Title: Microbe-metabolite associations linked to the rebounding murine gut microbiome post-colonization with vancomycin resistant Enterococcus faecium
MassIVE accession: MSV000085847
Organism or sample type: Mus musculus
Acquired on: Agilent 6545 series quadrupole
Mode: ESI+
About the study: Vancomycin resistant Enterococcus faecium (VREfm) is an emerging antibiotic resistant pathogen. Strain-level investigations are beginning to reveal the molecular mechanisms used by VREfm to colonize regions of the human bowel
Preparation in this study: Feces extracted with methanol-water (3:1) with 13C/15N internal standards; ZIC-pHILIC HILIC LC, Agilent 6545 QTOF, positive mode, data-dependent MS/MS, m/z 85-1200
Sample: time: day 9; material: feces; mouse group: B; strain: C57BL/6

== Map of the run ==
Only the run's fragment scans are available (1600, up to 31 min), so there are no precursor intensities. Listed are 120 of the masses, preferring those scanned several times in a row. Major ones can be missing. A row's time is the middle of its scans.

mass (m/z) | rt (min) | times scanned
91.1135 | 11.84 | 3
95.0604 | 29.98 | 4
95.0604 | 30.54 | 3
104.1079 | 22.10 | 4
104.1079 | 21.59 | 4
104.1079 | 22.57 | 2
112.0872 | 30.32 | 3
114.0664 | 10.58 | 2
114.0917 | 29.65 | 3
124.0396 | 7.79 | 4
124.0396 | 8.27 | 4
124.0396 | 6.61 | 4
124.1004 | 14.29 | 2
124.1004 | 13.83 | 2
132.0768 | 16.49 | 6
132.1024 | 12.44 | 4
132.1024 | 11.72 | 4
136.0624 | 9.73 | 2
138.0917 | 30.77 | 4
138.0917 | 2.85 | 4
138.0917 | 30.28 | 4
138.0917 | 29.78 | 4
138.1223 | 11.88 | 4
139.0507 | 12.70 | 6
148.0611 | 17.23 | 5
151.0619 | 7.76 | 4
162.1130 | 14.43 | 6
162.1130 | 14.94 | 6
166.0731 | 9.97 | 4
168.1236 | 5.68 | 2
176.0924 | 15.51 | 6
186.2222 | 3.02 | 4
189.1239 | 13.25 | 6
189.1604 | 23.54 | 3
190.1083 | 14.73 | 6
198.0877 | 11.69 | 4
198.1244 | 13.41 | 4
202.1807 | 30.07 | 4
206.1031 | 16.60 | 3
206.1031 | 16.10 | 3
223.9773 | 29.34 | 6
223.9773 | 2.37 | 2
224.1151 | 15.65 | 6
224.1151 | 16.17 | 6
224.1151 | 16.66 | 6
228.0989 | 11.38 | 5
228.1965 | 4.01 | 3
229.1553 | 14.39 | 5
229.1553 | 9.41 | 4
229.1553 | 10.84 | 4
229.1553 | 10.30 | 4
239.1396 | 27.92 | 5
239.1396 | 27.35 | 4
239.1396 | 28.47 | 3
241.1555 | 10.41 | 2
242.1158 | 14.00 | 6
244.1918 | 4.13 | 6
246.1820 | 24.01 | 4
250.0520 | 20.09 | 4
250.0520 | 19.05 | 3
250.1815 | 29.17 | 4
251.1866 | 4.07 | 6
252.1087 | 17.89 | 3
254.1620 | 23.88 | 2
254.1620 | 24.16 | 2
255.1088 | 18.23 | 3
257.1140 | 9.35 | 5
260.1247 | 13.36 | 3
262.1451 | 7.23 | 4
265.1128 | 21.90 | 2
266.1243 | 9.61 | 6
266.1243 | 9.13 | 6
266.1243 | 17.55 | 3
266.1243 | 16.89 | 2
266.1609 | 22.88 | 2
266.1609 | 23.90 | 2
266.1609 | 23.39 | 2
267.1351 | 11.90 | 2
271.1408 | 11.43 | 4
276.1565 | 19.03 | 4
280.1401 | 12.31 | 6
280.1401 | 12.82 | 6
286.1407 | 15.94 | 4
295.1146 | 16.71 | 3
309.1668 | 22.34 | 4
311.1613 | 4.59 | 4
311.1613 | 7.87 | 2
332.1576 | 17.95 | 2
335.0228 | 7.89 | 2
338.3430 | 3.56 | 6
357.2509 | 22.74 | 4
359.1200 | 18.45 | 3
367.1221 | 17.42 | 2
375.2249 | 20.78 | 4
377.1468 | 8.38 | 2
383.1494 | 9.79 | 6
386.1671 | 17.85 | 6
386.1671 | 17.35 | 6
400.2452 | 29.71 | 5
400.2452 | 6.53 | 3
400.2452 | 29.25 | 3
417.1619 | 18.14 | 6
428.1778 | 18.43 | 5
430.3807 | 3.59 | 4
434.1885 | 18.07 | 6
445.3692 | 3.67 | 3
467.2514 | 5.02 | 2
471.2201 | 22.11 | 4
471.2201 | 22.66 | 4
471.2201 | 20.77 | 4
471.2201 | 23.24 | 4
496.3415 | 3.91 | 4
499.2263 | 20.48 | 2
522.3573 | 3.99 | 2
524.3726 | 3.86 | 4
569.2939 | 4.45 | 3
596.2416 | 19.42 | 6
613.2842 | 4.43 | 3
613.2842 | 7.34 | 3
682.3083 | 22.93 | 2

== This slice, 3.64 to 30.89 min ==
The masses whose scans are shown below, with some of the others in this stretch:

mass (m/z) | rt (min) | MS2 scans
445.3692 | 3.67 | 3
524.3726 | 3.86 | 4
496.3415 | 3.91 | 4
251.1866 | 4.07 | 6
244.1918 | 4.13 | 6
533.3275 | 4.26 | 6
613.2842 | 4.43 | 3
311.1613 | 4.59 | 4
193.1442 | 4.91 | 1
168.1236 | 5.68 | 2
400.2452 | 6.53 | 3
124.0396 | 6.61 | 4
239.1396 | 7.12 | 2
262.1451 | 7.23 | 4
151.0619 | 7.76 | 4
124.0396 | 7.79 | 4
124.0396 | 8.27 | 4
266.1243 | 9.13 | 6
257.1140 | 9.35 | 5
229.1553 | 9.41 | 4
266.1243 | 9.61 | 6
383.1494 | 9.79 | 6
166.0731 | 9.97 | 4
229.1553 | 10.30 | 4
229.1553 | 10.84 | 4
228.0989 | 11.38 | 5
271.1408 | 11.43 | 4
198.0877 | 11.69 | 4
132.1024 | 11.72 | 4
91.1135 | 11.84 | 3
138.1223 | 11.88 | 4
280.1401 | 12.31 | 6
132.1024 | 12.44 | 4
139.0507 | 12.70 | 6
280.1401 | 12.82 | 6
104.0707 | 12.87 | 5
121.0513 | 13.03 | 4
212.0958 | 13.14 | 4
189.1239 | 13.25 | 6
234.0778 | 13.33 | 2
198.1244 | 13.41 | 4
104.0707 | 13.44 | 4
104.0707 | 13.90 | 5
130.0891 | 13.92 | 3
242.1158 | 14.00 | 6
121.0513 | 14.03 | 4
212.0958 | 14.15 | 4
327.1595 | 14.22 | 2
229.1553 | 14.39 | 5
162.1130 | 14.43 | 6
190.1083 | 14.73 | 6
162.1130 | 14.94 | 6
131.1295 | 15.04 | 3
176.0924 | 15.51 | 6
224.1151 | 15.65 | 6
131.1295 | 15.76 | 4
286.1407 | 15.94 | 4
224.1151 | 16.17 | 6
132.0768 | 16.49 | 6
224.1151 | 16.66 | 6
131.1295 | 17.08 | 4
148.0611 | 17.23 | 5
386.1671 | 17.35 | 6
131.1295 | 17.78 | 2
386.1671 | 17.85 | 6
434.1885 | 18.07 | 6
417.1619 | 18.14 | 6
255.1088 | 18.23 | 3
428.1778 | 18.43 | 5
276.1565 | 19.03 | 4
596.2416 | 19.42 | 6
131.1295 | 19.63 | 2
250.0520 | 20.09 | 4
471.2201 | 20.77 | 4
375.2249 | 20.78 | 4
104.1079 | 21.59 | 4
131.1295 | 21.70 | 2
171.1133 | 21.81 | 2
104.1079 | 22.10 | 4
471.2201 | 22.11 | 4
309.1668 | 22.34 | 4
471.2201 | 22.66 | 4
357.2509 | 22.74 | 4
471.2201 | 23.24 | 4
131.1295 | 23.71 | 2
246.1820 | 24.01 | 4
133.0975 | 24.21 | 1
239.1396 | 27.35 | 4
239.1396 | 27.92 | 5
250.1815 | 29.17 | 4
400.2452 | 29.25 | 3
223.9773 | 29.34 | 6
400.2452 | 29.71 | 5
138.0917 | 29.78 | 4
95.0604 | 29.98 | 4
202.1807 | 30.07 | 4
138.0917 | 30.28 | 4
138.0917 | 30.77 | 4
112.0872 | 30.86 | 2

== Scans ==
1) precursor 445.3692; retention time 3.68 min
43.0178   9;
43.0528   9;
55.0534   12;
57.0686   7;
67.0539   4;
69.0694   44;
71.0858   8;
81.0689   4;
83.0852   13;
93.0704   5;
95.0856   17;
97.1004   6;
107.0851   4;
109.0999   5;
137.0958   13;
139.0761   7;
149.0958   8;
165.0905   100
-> Likely formula C29H48O3 ([M+H]+, ion C29H49O3+). (p = 0.71).
Ranked candidates for C29H48O3 [M+H]+:
Cc1c(C)c2c(c(C)c1O)CC(=O)C(C)(CCCC(C)CCCC(C)CCCC(C)C)O2 (0.13)
Cc1c(C)c2c(c(C)c1O)CCC(C)(CCCC(C)CCCC(C)CCCC1(C)CO1)O2 (in silico) (0.03)
other (0.84)
Peak assignments:
165.0905 C10H13O2+
149.0958 C10H13O+
137.0958 C9H13O+
107.0851 C8H11+
97.1004 C7H13+
95.0856 C7H11+
93.0704 C7H9+
83.0852 C6H11+
81.0689 C6H9+
71.0858 C5H11+
69.0694 C5H9+
67.0539 C5H7+
55.0534 C4H7+
43.0178 C2H3O+

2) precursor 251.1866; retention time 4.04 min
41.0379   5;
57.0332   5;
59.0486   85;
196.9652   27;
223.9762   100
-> Likely formula C12H26O5 ([M+H]+, ion C12H27O5+). Much of the strong signal is not assigned to this ion.

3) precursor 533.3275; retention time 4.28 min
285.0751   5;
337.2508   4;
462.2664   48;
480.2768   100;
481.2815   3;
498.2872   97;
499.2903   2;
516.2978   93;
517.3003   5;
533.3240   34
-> [M+NH4]+ of C26H45NO7S; probably Taurocholic acid, CC(CCC(=O)NCCS(=O)(=O)O)C1CCC2C3C(O)CC4CC(O)CCC4(C)C3CC(O)C12C or a near isomer. (p = 0.71). Class: Steroids and steroid derivatives.
Ranked candidates for C26H45NO7S [M+NH4]+:
Taurocholic acid, CC(CCC(=O)NCCS(=O)(=O)O)C1CCC2C3C(O)CC4CC(O)CCC4(C)C3CC(O)C12C (0.21)
CC(CCC(=O)NCCS(=O)(=O)O)C1CCC2C3C(O)CC4CC(O)CCC4(C)C3(O)CCC12C (0.03)
other (0.76)
Peak assignments:
533.3240 C26H49N2O7S+ precursor
516.2978 C26H46NO7S+
498.2872 C26H44NO6S+
480.2768 C26H42NO5S+
462.2664 C26H40NO4S+

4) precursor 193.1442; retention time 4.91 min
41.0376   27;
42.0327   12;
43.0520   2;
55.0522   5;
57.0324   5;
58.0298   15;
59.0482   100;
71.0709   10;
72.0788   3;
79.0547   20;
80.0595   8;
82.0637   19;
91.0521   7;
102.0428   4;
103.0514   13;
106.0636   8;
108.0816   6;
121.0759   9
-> Likely formula C9H20O4 ([M+H]+, ion C9H21O4+). (p = 0.84).
Ranked candidates for C9H20O4 [M+H]+:
1-[2-(1-hydroxypropoxy)propoxy]propan-1-ol, CCC(O)OCC(C)OC(O)CC (0.13)
2-[2-(2-hydroxypropoxy)propoxy]propan-1-ol, CC(O)COC(C)COC(C)CO (0.09)
other (0.78)
Peak assignments:
79.0547 C6H7+
59.0482 C3H7O+
57.0324 C3H5O+
41.0376 C3H5+

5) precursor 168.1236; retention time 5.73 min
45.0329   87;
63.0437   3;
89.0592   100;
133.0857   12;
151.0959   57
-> [M+NH4]+ of C6H14O4, probably Triethylene glycol, OCCOCCOCCO. (p = 0.78). Class: Organooxygen compounds.
Ranked candidates for C6H14O4 [M+NH4]+:
Triethylene glycol, OCCOCCOCCO (0.78)
other (0.22)
Peak assignments:
151.0959 C6H15O4+
133.0857 C6H13O3+
89.0592 C4H9O2+ (*CCOCCO)
45.0329 C2H5O+

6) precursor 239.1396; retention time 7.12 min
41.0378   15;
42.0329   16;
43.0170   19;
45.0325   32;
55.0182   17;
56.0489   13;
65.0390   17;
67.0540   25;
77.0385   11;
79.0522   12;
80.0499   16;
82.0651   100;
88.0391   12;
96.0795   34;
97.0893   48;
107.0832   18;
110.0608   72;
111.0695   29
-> Best ion formula, uncertain: C12H19N2O3+. (p = 0.76).
Peak assignments:
110.0608 C6H8NO+
88.0391 C3H6NO2+
82.0651 C5H8N+
80.0499 C5H6N+
77.0385 C6H5+
67.0540 C5H7+
65.0390 C5H5+
56.0489 C3H6N+
55.0182 C3H3O+
45.0325 C2H5O+
43.0170 C2H3O+
42.0329 C2H4N+
41.0378 C3H5+

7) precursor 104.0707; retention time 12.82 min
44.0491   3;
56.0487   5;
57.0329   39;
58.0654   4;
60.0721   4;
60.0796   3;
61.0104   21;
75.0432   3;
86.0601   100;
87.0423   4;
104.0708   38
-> [M+H]+ of C4H9NO2; best candidate, uncertain: 3-aminoisobutanoic acid, CC(CN)C(=O)O. (p = 0.59).
Ranked candidates for C4H9NO2 [M+H]+:
3-aminoisobutanoic acid, CC(CN)C(=O)O (0.59)
other (0.41)
Peak assignments:
104.0708 C4H10NO2+ precursor
86.0601 C4H8NO+
57.0329 C3H5O+
56.0487 C3H6N+

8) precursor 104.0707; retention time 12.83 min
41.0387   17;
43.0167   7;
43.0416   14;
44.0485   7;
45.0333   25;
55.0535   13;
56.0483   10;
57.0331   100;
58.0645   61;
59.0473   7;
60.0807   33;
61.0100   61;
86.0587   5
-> [M+H]+ of C4H9NO2, probably 3-aminoisobutanoic acid, CC(CN)C(=O)O. (p = 0.85). Class: Carboxylic acids and derivatives.
Ranked candidates for C4H9NO2 [M+H]+:
3-aminoisobutanoic acid, CC(CN)C(=O)O (0.85)
other (0.15)
Peak assignments:
60.0807 C3H10N+
58.0645 C3H8N+
57.0331 C3H5O+
45.0333 C2H5O+
44.0485 C2H6N+
41.0387 C3H5+

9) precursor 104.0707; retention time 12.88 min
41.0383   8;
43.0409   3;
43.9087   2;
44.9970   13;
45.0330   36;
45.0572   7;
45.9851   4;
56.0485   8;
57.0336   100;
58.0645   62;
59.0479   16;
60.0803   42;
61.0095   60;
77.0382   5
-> Likely formula C4H9NO2 ([M+H]+, ion C4H10NO2+). (p = 0.83).
Ranked candidates:
3-aminoisobutanoic acid, CC(CN)C(=O)O as [M+H]+ (0.19)
carboxy(trimethyl)azanium, C[N+](C)(C)C(=O)O as [M]+ (0.09)
2-aminobutyric acid, CCC(N)C(=O)O as [M+H]+ (0.04)
other (0.68)
Peak assignments:
60.0803 C3H10N+
58.0645 C3H8N+
57.0336 C3H5O+
56.0485 C3H6N+
45.0330 C2H5O+
44.9970 CHO2+
41.0383 C3H5+

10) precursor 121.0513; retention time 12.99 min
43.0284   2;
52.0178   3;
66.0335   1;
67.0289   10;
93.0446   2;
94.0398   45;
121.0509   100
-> [M+H]+ of C5H4N4, probably Purine, c1ncc2nc[nH]c2n1. (p = 0.86).
Ranked candidates for C5H4N4 [M+H]+:
Purine, c1ncc2nc[nH]c2n1 (0.86)
other (0.14)
Peak assignments:
121.0509 C5H5N4+ precursor
94.0398 C4H4N3+
67.0289 C3H3N2+
52.0178 C3H2N+

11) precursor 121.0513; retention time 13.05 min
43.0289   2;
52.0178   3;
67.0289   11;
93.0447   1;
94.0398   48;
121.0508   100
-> [M+H]+ of C5H4N4, probably Purine, c1ncc2nc[nH]c2n1. (p = 0.86).
Ranked candidates for C5H4N4 [M+H]+:
Purine, c1ncc2nc[nH]c2n1 (0.86)
other (0.14)
Peak assignments:
121.0508 C5H5N4+ precursor
94.0398 C4H4N3+
67.0289 C3H3N2+
52.0178 C3H2N+

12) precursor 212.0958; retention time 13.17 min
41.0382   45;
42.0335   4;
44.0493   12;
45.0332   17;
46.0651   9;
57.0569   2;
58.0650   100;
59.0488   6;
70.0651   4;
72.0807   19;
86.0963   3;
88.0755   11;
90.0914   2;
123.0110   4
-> [M]+ of C7H18NO4S, probably C[N+](C)(CCO)CCCS(=O)(=O)[O-]. (p = 0.81). Class: Organic sulfonic acids and derivatives.
Ranked candidates for C7H17NO4S [M]+:
C[N+](C)(CCO)CCCS(=O)(=O)[O-] (0.81)
other (0.19)
Peak assignments:
88.0755 C4H10NO+
72.0807 C4H10N+
70.0651 C4H8N+
59.0488 C3H7O+
58.0650 C3H8N+ dimethyliminium
46.0651 C2H8N+
45.0332 C2H5O+
44.0493 C2H6N+
42.0335 C2H4N+
41.0382 C3H5+

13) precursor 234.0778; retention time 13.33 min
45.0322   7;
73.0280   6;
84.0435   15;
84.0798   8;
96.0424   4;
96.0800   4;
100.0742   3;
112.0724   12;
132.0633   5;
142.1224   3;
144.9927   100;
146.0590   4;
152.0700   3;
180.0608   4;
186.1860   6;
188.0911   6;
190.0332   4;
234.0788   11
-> Likely formula C7H17NO4S ([M+Na]+, ion C7H17NNaO4S+). (p = 0.92). Class: Organic sulfonic acids and derivatives. A better scan would help confirm this.
Ranked candidates for C7H17NO4S [M+Na]+:
C[N+](C)(CCO)CCCS(=O)(=O)[O-] (0.48)
other (0.52)
Peak assignments:
234.0788 C7H17NNaO4S+ precursor
144.9927 C3H6NaO3S+
112.0724 C4H11NNaO+
96.0424 C3H7NNaO+
84.0798 C5H10N+
84.0435 C4H6NO+
73.0280 C3H5O2+

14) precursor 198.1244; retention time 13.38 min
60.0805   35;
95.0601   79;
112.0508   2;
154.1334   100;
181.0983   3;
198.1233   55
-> [M+H]+ of C9H15N3O2, probably Hercynine, C[N+](C)(C)C(Cc1cnc[nH]1)C(=O)[O-]. (p = 0.70). Class: Carboxylic acids and derivatives.
Ranked candidates for C9H15N3O2 [M+H]+:
Hercynine, C[N+](C)(C)C(Cc1cnc[nH]1)C(=O)[O-] (0.70)
other (0.30)
Peak assignments:
198.1233 C9H16N3O2+ precursor
154.1334 C8H16N3+
95.0601 C5H7N2+
60.0805 C3H10N+ protonated trimethylamine

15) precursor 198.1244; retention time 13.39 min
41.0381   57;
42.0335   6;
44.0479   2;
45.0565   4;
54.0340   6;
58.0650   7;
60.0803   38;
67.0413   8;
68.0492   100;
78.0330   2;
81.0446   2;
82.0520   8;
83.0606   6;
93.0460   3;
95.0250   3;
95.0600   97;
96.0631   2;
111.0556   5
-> [M+H]+ of C9H15N3O2, probably Hercynine, C[N+](C)(C)C(Cc1cnc[nH]1)C(=O)[O-]. (p = 0.77). Class: Carboxylic acids and derivatives.
Ranked candidates for C9H15N3O2 [M+H]+:
Hercynine, C[N+](C)(C)C(Cc1cnc[nH]1)C(=O)[O-] (0.77)
other (0.23)
Peak assignments:
111.0556 C5H7N2O+
95.0600 C5H7N2+
83.0606 C4H7N2+ (*Cc1cnc[nH]1)
68.0492 C4H6N+
60.0803 C3H10N+ protonated trimethylamine
58.0650 C3H8N+
54.0340 C3H4N+
42.0335 C2H4N+
41.0381 C3H5+

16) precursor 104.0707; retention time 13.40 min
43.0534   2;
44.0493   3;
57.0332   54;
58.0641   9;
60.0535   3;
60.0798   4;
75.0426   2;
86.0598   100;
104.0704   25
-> [M+H]+ of C4H9NO2; a weak lead is 3-aminoisobutanoic acid, CC(CN)C(=O)O or something close to it. (p = 0.69).
Ranked candidates for C4H9NO2 [M+H]+:
3-aminoisobutanoic acid, CC(CN)C(=O)O (0.40)
other (0.60)
Peak assignments:
104.0704 C4H10NO2+ precursor
86.0598 C4H8NO+
58.0641 C3H8N+
57.0332 C3H5O+

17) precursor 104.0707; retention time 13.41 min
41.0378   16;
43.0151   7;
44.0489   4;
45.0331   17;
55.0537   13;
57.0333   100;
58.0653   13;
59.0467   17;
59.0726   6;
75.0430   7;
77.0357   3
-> [M+H]+ of C4H9NO2; probably 3-aminoisobutanoic acid, CC(CN)C(=O)O or a near isomer. (p = 0.78). Class: Carboxylic acids and derivatives.
Ranked candidates for C4H9NO2 [M+H]+:
3-aminoisobutanoic acid, CC(CN)C(=O)O (0.45)
other (0.55)
Peak assignments:
75.0430 C3H7O2+
58.0653 C3H8N+
57.0333 C3H5O+
45.0331 C2H5O+
41.0378 C3H5+

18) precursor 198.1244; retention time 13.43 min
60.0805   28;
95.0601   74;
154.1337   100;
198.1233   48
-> [M+H]+ of C9H15N3O2, probably Hercynine, C[N+](C)(C)C(Cc1cnc[nH]1)C(=O)[O-]. (p = 0.70). Class: Carboxylic acids and derivatives.
Ranked candidates for C9H15N3O2 [M+H]+:
Hercynine, C[N+](C)(C)C(Cc1cnc[nH]1)C(=O)[O-] (0.70)
other (0.30)
Peak assignments:
198.1233 C9H16N3O2+ precursor
154.1337 C8H16N3+
95.0601 C5H7N2+
60.0805 C3H10N+ protonated trimethylamine

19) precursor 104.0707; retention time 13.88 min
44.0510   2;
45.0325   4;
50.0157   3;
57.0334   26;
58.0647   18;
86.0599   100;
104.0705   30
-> [M+H]+ of C4H9NO2; a weak lead is 3-aminoisobutanoic acid, CC(CN)C(=O)O or something close to it. (p = 0.70).
Ranked candidates for C4H9NO2 [M+H]+:
3-aminoisobutanoic acid, CC(CN)C(=O)O (0.40)
other (0.60)
Peak assignments:
104.0705 C4H10NO2+ precursor
86.0599 C4H8NO+
58.0647 C3H8N+
57.0334 C3H5O+

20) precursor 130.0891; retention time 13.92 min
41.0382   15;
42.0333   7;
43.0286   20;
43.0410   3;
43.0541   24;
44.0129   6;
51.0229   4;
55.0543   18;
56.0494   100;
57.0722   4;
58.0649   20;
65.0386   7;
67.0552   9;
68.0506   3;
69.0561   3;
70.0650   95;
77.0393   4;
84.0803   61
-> No formula scored well. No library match.

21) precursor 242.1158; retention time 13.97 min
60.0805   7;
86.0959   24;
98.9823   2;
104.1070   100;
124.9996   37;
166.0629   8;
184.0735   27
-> Likely formula C8H20NO5P ([M+H]+, ion C8H21NO5P+). (p = 0.70).
Ranked candidates:
C[N+](C)(C)CCOP(=O)(O)OCCCO as [M+H]+ (0.17)
CC(O)COP(=O)([O-])OCC[N+](C)(C)C as [M+H]+ (in silico) (0.10)
CC(CO)OP(=O)([O-])OCC[N+](C)(C)C as [M+H]+ (in silico) (0.05)
other (0.68)
Peak assignments:
184.0735 C5H15NO4P+
166.0629 C5H13NO3P+
124.9996 C2H6O4P+
104.1070 C5H14NO+
86.0959 C5H12N+
60.0805 C3H10N+

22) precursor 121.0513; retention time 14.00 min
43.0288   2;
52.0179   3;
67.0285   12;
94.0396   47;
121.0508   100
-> [M+H]+ of C5H4N4, probably Purine, c1ncc2nc[nH]c2n1. (p = 0.86).
Ranked candidates for C5H4N4 [M+H]+:
Purine, c1ncc2nc[nH]c2n1 (0.86)
other (0.14)
Peak assignments:
121.0508 C5H5N4+ precursor
94.0396 C4H4N3+
67.0285 C3H3N2+
52.0179 C3H2N+

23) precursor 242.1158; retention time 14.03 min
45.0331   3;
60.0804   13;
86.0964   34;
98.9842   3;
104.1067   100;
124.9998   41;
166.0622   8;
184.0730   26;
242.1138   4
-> Likely formula C8H20NO5P ([M+H]+, ion C8H21NO5P+). (p = 0.70).
Ranked candidates:
C[N+](C)(C)CCOP(=O)(O)OCCCO as [M+H]+ (0.17)
CC(O)COP(=O)([O-])OCC[N+](C)(C)C as [M+H]+ (in silico) (0.10)
CC(CO)OP(=O)([O-])OCC[N+](C)(C)C as [M+H]+ (in silico) (0.05)
other (0.68)
Peak assignments:
242.1138 C8H21NO5P+ precursor
184.0730 C5H15NO4P+
166.0622 C5H13NO3P+
124.9998 C2H6O4P+
104.1067 C5H14NO+
86.0964 C5H12N+
60.0804 C3H10N+

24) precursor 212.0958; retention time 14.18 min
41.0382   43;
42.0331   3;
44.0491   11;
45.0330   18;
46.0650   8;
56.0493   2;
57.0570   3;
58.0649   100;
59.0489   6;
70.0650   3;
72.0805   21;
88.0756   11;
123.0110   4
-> [M]+ of C7H18NO4S, probably C[N+](C)(CCO)CCCS(=O)(=O)[O-]. (p = 0.81).
Ranked candidates for C7H17NO4S [M]+:
C[N+](C)(CCO)CCCS(=O)(=O)[O-] (0.81)
other (0.19)
Peak assignments:
123.0110 C3H7O3S+
88.0756 C4H10NO+
72.0805 C4H10N+
59.0489 C3H7O+
58.0649 C3H8N+ dimethyliminium
46.0650 C2H8N+
45.0330 C2H5O+
44.0491 C2H6N+
41.0382 C3H5+

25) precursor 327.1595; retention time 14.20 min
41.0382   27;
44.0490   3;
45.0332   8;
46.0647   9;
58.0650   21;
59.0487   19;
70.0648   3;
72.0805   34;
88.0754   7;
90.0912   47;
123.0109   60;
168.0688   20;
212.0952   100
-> Candidate ion formulas, none certain: C12H27N2O6S+ 0.80. Top candidate: [M+H]+ of C12H26N2O6S. Assuming C12H27N2O6S+: fragments: 212.0952 C7H18NO4S+, 168.0688 C5H14NO3S+, 123.0109 C3H7O3S+, 90.0912 C4H12NO+, 88.0754 C4H10NO+, 72.0805 C4H10N+, 59.0487 C3H7O+, 58.0650 C3H8N+, 46.0647 C2H8N+, 45.0332 C2H5O+, 41.0382 C3H5+. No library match.

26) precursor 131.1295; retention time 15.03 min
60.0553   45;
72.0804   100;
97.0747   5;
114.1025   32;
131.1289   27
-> [M+H]+ of C5H14N4; probably Agmatine, N=C(N)NCCCCN or a near isomer. (p = 0.87). Class: Organonitrogen compounds.
Ranked candidates for C5H14N4 [M+H]+:
Agmatine, N=C(N)NCCCCN (0.47)
other (0.53)
Peak assignments:
131.1289 C5H15N4+ precursor
114.1025 C5H12N3+
72.0804 C4H10N+

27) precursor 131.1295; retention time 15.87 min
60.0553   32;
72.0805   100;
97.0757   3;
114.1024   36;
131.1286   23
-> [M+H]+ of C5H14N4; probably Agmatine, N=C(N)NCCCCN or a near isomer. (p = 0.87). Class: Organonitrogen compounds.
Ranked candidates for C5H14N4 [M+H]+:
Agmatine, N=C(N)NCCCCN (0.47)
other (0.53)
Peak assignments:
131.1286 C5H15N4+ precursor
114.1024 C5H12N3+
72.0805 C4H10N+

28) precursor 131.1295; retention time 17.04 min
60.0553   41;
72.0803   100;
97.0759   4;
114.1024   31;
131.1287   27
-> [M+H]+ of C5H14N4; probably Agmatine, N=C(N)NCCCCN or a near isomer. (p = 0.87). Class: Organonitrogen compounds.
Ranked candidates for C5H14N4 [M+H]+:
Agmatine, N=C(N)NCCCCN (0.47)
other (0.53)
Peak assignments:
131.1287 C5H15N4+ precursor
114.1024 C5H12N3+
72.0803 C4H10N+

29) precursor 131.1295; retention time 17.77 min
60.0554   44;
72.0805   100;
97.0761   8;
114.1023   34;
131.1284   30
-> [M+H]+ of C5H14N4; probably Agmatine, N=C(N)NCCCCN or a near isomer. (p = 0.87).
Ranked candidates for C5H14N4 [M+H]+:
Agmatine, N=C(N)NCCCCN (0.47)
other (0.53)
Peak assignments:
131.1284 C5H15N4+ precursor
114.1023 C5H12N3+
72.0805 C4H10N+

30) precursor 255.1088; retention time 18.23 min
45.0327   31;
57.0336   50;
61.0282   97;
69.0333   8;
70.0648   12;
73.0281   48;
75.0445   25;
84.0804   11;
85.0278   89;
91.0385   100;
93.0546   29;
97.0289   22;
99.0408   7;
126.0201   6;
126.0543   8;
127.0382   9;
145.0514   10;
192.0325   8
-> Precursor loses C6H10O5 to 93.0546, C6H12O6 to 75.0445. By mass alone: 126.0543 C6H8NO2+, 93.0546 C3H9O3+, 91.0385 C3H7O3+, 85.0278 C4H5O2+, 84.0804 C5H10N+, 73.0281 C3H5O2+, 70.0648 C4H8N+, 69.0333 C4H5O+, 61.0282 C2H5O2+, 57.0336 C3H5O+. No formula scored well. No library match.

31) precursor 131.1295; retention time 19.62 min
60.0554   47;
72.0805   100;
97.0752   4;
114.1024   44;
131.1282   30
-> [M+H]+ of C5H14N4; probably Agmatine, N=C(N)NCCCCN or a near isomer. (p = 0.87).
Ranked candidates for C5H14N4 [M+H]+:
Agmatine, N=C(N)NCCCCN (0.47)
other (0.53)
Peak assignments:
131.1282 C5H15N4+ precursor
114.1024 C5H12N3+
72.0805 C4H10N+

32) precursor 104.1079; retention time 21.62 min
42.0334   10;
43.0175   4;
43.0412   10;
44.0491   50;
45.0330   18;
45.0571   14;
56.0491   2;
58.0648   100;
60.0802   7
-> [M]+ of C5H14NO, probably Choline, C[N+](C)(C)CCO. (p = 0.89). Class: Organonitrogen compounds.
Ranked candidates for C5H14NO [M]+:
Choline, C[N+](C)(C)CCO (0.89)
other (0.11)
Peak assignments:
60.0802 C3H10N+ protonated trimethylamine
58.0648 C3H8N+ dimethyliminium
45.0330 C2H5O+
44.0491 C2H6N+
42.0334 C2H4N+

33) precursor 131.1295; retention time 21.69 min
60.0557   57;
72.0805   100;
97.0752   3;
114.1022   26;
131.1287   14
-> [M+H]+ of C5H14N4; probably Agmatine, N=C(N)NCCCCN or a near isomer. (p = 0.87). Class: Organonitrogen compounds.
Ranked candidates for C5H14N4 [M+H]+:
Agmatine, N=C(N)NCCCCN (0.47)
other (0.53)
Peak assignments:
131.1287 C5H15N4+ precursor
114.1022 C5H12N3+
72.0805 C4H10N+

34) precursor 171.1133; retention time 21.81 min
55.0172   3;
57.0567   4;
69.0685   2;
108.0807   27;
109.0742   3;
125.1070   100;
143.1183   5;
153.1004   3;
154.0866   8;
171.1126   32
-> Likely formula C8H14N2O2 ([M+H]+, ion C8H15N2O2+). (p = 0.88). Class: Carboxylic acids and derivatives.
Peak assignments:
171.1126 C8H15N2O2+ precursor
154.0866 C8H12NO2+
143.1183 C7H15N2O+
125.1070 C7H13N2+
108.0807 C7H10N+

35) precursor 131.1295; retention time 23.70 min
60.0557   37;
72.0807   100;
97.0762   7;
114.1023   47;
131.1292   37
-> [M+H]+ of C5H14N4; probably Agmatine, N=C(N)NCCCCN or a near isomer. (p = 0.87). Class: Organonitrogen compounds.
Ranked candidates for C5H14N4 [M+H]+:
Agmatine, N=C(N)NCCCCN (0.47)
other (0.53)
Peak assignments:
131.1292 C5H15N4+ precursor
114.1023 C5H12N3+
72.0807 C4H10N+

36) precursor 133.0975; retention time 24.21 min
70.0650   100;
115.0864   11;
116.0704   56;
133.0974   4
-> [M+H]+ of C5H12N2O2, probably Ornithine, NCCCC(N)C(=O)O. (p = 0.83).
Ranked candidates for C5H12N2O2 [M+H]+:
Ornithine, NCCCC(N)C(=O)O (0.83)
other (0.17)
Peak assignments:
133.0974 C5H13N2O2+ precursor
116.0704 C5H10NO2+
115.0864 C5H11N2O+
70.0650 C4H8N+

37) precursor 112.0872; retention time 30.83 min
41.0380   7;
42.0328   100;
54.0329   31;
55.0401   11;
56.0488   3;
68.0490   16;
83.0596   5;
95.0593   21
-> Likely formula C5H9N3 ([M+H]+, ion C5H10N3+). A better scan would help confirm this. (p = 0.90).
Ranked candidates for C5H9N3 [M+H]+:
Histamine, NCCc1c[nH]cn1 (0.13)
other (0.87)
Peak assignments:
95.0593 C5H7N2+
83.0596 C4H7N2+
68.0490 C4H6N+
54.0329 C3H4N+
42.0328 C2H4N+
41.0380 C3H5+

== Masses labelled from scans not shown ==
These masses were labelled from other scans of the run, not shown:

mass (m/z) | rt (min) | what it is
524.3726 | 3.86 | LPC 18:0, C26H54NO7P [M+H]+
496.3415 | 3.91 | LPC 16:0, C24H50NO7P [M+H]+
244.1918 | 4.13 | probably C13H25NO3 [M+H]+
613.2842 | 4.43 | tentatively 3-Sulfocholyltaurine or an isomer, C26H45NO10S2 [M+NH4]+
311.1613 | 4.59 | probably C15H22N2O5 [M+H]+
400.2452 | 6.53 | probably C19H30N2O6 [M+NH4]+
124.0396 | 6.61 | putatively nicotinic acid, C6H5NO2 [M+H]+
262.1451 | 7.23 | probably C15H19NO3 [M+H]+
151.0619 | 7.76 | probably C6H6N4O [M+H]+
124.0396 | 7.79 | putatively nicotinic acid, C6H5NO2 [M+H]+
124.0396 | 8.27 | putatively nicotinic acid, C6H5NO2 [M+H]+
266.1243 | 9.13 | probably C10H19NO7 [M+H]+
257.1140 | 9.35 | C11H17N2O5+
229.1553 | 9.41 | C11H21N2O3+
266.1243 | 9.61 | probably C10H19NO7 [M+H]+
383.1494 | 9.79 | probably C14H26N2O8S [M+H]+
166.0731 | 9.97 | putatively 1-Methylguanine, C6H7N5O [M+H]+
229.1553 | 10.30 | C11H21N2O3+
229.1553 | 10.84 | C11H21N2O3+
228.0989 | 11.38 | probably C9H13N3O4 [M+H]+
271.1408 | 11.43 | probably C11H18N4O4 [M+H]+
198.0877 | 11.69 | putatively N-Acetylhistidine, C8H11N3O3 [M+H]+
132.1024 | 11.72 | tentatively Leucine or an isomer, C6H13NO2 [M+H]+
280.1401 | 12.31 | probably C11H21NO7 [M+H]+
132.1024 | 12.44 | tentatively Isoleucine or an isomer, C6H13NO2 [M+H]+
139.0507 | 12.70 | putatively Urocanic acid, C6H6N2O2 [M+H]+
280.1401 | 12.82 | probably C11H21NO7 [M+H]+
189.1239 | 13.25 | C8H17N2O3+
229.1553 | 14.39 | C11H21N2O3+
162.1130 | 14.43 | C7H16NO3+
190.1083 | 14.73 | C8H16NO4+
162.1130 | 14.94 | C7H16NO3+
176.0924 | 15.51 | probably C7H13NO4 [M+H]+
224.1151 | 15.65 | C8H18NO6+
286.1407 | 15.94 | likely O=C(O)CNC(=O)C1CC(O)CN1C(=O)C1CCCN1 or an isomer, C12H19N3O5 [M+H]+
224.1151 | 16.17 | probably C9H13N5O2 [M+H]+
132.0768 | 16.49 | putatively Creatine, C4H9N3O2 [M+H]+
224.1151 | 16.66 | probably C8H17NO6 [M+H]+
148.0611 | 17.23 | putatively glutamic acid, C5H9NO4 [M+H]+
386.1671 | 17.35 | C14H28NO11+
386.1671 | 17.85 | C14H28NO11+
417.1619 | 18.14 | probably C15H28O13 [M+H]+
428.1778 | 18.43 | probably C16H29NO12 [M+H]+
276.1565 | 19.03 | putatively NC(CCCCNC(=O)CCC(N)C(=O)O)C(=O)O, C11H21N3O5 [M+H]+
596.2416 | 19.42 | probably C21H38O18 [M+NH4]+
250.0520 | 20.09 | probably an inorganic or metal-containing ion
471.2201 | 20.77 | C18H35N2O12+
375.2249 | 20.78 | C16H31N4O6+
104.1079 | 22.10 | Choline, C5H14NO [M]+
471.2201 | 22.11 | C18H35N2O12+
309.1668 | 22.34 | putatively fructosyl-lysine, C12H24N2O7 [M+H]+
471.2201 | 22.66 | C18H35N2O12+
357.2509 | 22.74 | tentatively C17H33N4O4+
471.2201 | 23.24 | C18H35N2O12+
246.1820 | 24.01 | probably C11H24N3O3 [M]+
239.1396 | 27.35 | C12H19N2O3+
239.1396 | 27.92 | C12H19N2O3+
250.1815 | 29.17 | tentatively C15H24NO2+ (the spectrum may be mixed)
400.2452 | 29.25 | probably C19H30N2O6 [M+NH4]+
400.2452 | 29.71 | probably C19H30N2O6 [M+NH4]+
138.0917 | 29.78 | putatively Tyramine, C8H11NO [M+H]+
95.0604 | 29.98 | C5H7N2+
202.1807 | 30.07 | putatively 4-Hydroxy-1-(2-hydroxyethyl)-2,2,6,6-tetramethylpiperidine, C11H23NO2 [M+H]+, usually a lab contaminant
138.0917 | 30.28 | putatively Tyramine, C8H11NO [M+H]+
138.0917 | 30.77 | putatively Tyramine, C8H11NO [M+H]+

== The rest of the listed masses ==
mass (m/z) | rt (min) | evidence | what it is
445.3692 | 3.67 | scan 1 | probably C29H48O3 [M+H]+
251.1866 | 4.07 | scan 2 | probably C12H26O5 [M+H]+ (the spectrum may be mixed)
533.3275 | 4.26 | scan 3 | likely Taurocholic acid or an isomer, C26H45NO7S [M+NH4]+
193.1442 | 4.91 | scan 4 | probably C9H20O4 [M+H]+
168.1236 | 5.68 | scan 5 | likely Triethylene glycol, C6H14O4 [M+NH4]+, usually a lab contaminant
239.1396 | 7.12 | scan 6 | tentatively C12H19N2O3+
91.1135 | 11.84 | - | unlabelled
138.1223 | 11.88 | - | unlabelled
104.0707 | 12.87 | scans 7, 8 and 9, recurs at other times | likely 3-aminoisobutanoic acid, C4H9NO2 [M+H]+ (perhaps background, or a peak's tail)
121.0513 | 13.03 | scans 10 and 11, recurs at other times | likely Purine, C5H4N4 [M+H]+ (perhaps background, or a peak's tail)
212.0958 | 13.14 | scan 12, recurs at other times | likely C[N+](C)(CCO)CCCS(=O)(=O)[O-], C7H18NO4S [M]+, usually a lab contaminant (perhaps background, or a peak's tail)
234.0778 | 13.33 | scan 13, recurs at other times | probably C7H17NO4S [M+Na]+ (perhaps background, or a peak's tail)
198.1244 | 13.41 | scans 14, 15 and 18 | likely Hercynine, C9H15N3O2 [M+H]+
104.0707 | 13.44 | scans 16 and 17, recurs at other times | likely 3-aminoisobutanoic acid or an isomer, C4H9NO2 [M+H]+ (perhaps background, or a peak's tail)
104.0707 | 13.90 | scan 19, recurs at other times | tentatively 3-aminoisobutanoic acid or an isomer, C4H9NO2 [M+H]+ (perhaps background, or a peak's tail)
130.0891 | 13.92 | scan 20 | unlabelled
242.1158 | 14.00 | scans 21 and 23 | probably C8H20NO5P [M+H]+
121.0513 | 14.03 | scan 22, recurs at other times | likely Purine, C5H4N4 [M+H]+ (perhaps background, or a peak's tail)
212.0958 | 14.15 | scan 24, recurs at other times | likely C[N+](C)(CCO)CCCS(=O)(=O)[O-], C7H18NO4S [M]+, usually a lab contaminant (perhaps background, or a peak's tail)
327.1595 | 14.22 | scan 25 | unlabelled
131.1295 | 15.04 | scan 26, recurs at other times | likely Agmatine or an isomer, C5H14N4 [M+H]+ (perhaps background, or a peak's tail)
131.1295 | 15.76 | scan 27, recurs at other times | likely Agmatine or an isomer, C5H14N4 [M+H]+ (perhaps background, or a peak's tail)
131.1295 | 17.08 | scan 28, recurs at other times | likely Agmatine or an isomer, C5H14N4 [M+H]+ (perhaps background, or a peak's tail)
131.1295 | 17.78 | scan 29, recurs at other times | likely Agmatine or an isomer, C5H14N4 [M+H]+ (perhaps background, or a peak's tail)
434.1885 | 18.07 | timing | probably [M+NH4]+ of the molecule that gives 417.1619 (C15H28O13)
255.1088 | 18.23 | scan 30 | unlabelled
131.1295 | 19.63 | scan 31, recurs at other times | likely Agmatine or an isomer, C5H14N4 [M+H]+ (perhaps background, or a peak's tail)
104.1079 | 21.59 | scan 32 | likely Choline, C5H14NO [M]+
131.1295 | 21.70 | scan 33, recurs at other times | likely Agmatine or an isomer, C5H14N4 [M+H]+ (perhaps background, or a peak's tail)
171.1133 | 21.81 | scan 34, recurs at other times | probably C8H14N2O2 [M+H]+ (perhaps background, or a peak's tail)
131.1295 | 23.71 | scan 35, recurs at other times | likely Agmatine or an isomer, C5H14N4 [M+H]+ (perhaps background, or a peak's tail)
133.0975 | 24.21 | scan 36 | likely Ornithine, C5H12N2O2 [M+H]+
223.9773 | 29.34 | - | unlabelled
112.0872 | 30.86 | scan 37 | probably C5H9N3 [M+H]+

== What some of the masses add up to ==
- At 18.14 min, 2 masses probably come from one molecule, C15H28O13: 417.1619 [M+H]+ and 434.1885 [M+NH4]+.